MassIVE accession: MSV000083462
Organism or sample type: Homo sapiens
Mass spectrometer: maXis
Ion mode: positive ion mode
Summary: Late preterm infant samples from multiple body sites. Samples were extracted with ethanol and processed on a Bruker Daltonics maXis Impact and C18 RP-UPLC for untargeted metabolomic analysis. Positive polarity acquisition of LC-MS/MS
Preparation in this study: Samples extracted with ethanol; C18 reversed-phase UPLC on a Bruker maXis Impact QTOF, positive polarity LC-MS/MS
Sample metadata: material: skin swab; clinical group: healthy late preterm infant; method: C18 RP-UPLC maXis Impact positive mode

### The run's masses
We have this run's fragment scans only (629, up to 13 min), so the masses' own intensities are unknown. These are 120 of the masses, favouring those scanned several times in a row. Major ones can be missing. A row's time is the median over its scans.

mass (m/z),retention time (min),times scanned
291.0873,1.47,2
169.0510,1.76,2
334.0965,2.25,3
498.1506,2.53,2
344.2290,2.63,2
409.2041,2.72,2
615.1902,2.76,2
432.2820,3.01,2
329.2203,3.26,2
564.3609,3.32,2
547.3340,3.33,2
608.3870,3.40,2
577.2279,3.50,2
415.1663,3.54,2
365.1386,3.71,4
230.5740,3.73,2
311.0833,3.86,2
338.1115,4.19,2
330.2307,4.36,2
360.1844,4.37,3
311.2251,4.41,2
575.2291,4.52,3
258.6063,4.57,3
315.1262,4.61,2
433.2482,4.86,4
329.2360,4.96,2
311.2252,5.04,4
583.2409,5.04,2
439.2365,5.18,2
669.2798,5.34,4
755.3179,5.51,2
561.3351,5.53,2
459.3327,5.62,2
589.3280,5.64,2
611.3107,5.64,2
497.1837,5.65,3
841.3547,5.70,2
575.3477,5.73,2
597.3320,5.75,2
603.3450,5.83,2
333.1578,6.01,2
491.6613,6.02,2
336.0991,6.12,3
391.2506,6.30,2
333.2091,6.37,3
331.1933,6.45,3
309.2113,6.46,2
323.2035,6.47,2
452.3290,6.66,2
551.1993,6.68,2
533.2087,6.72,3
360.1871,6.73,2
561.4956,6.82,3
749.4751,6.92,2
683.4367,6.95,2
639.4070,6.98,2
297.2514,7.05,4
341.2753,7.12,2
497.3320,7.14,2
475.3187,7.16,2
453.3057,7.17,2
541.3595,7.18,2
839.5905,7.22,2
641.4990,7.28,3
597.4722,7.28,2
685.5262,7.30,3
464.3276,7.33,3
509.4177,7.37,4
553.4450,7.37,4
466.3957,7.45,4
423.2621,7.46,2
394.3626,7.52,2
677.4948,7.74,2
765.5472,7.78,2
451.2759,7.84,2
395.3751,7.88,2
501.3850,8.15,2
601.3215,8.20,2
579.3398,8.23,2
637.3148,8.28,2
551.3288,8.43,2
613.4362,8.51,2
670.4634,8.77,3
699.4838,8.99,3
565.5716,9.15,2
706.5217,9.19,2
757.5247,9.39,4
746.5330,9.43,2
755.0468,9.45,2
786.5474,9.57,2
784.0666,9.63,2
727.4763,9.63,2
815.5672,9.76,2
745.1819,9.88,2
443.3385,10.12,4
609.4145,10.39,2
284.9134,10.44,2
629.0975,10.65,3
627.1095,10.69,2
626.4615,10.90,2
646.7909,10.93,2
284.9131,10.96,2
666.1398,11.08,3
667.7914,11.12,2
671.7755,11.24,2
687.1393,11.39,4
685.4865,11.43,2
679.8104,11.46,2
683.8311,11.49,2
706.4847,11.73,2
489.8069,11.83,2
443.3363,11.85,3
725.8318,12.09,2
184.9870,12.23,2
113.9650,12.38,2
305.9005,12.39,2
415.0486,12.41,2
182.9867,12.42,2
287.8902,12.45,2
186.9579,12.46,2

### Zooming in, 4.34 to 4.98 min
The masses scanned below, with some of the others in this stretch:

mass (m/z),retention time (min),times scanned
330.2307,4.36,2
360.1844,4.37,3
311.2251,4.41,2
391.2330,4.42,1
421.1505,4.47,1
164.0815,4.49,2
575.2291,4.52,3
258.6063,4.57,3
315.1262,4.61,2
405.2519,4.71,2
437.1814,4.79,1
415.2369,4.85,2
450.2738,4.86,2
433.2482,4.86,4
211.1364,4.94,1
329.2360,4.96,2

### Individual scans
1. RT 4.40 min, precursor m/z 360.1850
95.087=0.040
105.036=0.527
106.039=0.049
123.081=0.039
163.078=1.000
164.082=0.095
Tentative composition C20H26NO5+. This ion alone may not settle the call. Much of the strong signal is not assigned to this ion.

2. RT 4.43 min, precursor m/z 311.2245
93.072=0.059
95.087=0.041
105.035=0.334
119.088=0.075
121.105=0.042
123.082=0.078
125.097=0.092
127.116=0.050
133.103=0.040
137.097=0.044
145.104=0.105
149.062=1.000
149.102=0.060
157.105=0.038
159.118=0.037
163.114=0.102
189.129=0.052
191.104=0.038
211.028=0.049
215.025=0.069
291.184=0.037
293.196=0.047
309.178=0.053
The ion is C18H31O4+. This scan alone may not settle the call. Confidence 0.92.
Peak assignments: 93.072 = C7H9+; 95.087 = C7H11+; 105.035 = C7H5O+; 123.082 = C8H11O+; 125.097 = C8H13O+; 137.097 = C9H13O+; 149.062 = C9H9O2+; 163.114 = C11H15O+

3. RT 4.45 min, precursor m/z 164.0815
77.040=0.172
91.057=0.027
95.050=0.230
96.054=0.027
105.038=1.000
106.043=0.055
Tentative composition C8H10N3O+. Much of the strong signal is not assigned to this ion.

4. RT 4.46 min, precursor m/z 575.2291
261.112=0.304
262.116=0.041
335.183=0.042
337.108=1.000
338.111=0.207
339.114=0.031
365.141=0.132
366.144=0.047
Tentative composition C31H36NaO9+. Confidence 0.60.

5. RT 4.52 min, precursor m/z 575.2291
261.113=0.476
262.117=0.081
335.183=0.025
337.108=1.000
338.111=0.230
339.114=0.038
Tentative composition C31H36NaO9+. Confidence 0.60.

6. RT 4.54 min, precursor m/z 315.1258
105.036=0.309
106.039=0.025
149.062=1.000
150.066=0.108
Tentative composition C18H19O5+. Much of the strong signal is not assigned to this ion.

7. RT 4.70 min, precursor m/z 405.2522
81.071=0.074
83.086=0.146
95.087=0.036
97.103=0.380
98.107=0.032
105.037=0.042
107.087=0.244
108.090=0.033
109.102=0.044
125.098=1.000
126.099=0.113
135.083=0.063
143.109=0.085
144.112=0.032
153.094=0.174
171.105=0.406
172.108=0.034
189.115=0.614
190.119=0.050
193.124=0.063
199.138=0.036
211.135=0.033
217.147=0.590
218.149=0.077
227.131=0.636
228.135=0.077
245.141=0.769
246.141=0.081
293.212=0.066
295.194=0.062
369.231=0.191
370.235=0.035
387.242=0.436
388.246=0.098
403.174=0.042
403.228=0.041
Tentative composition C20H37O8+.
Peak assignments: 81.071 = C6H9+; 83.086 = C6H11+; 97.103 = C7H13+; 107.087 = C8H11+; 109.102 = C8H13+; 125.098 = C8H13O+; 143.109 = C8H15O2+; 189.115 = C9H17O4+; 193.124 = C12H17O2+; 227.131 = C12H19O4+; 245.141 = C12H21O5+; 293.212 = C18H29O3+; 295.194 = C17H27O4+; 369.231 = C20H33O6+ loss of 2 H2O; 387.242 = C20H35O7+ loss of H2O

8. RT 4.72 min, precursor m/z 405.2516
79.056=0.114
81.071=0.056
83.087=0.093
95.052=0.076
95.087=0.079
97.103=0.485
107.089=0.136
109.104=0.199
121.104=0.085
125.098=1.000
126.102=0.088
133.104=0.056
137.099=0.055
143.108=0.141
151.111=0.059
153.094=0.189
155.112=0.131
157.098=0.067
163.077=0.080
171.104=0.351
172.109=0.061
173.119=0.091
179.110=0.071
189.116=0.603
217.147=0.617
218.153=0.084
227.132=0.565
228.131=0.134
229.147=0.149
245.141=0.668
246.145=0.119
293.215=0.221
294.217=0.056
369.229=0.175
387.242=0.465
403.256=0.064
Tentative composition C20H37O8+.
Peak assignments: 79.056 = C6H7+; 81.071 = C6H9+; 83.087 = C6H11+; 95.087 = C7H11+; 97.103 = C7H13+; 125.098 = C8H13O+; 143.108 = C8H15O2+; 151.111 = C10H15O+; 163.077 = C10H11O2+; 171.104 = C9H15O3+; 173.119 = C9H17O3+; 245.141 = C12H21O5+; 293.215 = C18H29O3+; 369.229 = C20H33O6+ loss of 2 H2O; 387.242 = C20H35O7+ loss of H2O

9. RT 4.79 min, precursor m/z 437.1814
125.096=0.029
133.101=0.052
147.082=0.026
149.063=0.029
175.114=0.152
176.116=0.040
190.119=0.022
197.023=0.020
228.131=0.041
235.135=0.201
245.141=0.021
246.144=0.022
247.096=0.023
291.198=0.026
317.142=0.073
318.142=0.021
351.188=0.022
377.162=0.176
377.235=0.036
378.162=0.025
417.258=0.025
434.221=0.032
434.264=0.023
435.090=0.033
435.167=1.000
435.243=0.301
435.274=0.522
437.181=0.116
Tentative composition C20H30NaO9+. This scan alone may not settle the call. Much of the strong signal is not assigned to this ion.

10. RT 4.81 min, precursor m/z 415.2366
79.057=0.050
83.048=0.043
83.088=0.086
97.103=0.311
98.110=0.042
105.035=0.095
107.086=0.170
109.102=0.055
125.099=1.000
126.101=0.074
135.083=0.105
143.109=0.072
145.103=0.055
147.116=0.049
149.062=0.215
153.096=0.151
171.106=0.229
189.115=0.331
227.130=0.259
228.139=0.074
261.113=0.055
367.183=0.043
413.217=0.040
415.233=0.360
The ion is C21H35O8+. This scan alone may not settle the call. Much of the strong signal is not assigned to this ion.

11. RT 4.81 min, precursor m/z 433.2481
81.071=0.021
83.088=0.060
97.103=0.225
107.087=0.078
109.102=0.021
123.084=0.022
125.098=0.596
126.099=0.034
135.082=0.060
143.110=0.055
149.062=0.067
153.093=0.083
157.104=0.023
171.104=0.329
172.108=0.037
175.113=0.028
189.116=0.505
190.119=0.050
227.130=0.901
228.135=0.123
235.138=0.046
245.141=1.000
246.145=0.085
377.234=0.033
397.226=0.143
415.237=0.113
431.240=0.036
Probably not a sample metabolite as such: magnesium adduct ion, MgC18H39N3O5S+. Confidence 0.54.

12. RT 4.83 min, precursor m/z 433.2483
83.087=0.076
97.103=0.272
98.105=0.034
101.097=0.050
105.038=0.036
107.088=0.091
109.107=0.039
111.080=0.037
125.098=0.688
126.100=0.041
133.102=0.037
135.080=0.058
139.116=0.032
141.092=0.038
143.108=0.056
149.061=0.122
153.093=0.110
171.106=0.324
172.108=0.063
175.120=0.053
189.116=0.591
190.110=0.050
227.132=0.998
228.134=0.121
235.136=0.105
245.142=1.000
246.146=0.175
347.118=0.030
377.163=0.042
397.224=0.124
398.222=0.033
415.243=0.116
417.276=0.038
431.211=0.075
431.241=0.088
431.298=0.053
Tentative composition C21H37O9+. This scan alone may not settle the call. Much of the strong signal is not assigned to this ion.

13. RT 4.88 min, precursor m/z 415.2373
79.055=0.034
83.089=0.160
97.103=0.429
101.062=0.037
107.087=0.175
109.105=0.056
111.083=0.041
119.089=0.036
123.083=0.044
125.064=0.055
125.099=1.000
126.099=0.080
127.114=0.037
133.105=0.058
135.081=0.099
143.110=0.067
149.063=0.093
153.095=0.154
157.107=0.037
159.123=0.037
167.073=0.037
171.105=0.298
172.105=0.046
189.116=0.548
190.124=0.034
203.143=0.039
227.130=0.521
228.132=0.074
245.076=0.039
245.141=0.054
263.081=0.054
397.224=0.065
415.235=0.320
Tentative composition C21H35O8+. This scan alone may not settle the call. Much of the strong signal is not assigned to this ion.

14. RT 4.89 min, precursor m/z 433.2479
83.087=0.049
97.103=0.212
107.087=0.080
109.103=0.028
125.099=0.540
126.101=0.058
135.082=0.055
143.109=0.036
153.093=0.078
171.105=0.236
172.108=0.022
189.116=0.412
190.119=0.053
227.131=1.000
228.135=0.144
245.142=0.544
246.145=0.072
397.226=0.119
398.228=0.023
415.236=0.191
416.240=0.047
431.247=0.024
Probably not a sample metabolite as such: magnesium adduct ion, MgC18H39N3O5S+. Confidence 0.54.

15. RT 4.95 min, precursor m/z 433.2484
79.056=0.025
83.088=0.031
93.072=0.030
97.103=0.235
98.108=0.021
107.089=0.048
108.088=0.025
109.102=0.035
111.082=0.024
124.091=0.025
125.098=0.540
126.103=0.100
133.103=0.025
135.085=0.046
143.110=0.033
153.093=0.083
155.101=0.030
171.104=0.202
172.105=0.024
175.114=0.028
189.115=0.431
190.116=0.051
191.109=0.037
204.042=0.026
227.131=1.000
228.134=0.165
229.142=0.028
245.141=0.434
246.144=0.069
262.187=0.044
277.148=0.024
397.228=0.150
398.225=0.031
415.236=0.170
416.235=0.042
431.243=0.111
Tentative composition C21H37O9+.
Peak assignments: 125.098 = C8H13O+; 171.104 = C9H15O3+; 189.115 = C9H17O4+; 227.131 = C12H19O4+; 245.141 = C12H21O5+; 397.228 = C21H33O7+ loss of 2 H2O; 415.236 = C21H35O8+ loss of H2O

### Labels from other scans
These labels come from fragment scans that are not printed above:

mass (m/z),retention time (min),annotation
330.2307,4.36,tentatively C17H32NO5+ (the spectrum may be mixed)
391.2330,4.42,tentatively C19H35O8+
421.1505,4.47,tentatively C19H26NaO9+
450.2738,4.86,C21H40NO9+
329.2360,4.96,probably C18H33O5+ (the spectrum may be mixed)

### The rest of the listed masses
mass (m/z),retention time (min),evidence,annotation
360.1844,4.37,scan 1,tentatively C20H26NO5+ (the spectrum may be mixed)
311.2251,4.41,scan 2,probably C18H31O4+
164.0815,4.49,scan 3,tentatively C8H10N3O+ (the spectrum may be mixed)
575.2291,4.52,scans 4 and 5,tentatively C31H36NaO9+
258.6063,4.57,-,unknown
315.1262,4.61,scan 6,tentatively C18H19O5+ (the spectrum may be mixed)
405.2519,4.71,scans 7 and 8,tentatively C20H37O8+
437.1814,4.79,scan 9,tentatively C20H30NaO9+ (the spectrum may be mixed)
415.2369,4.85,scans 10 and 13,probably C21H35O8+ (the spectrum may be mixed)
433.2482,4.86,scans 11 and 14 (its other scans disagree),probably a magnesium adduct ion
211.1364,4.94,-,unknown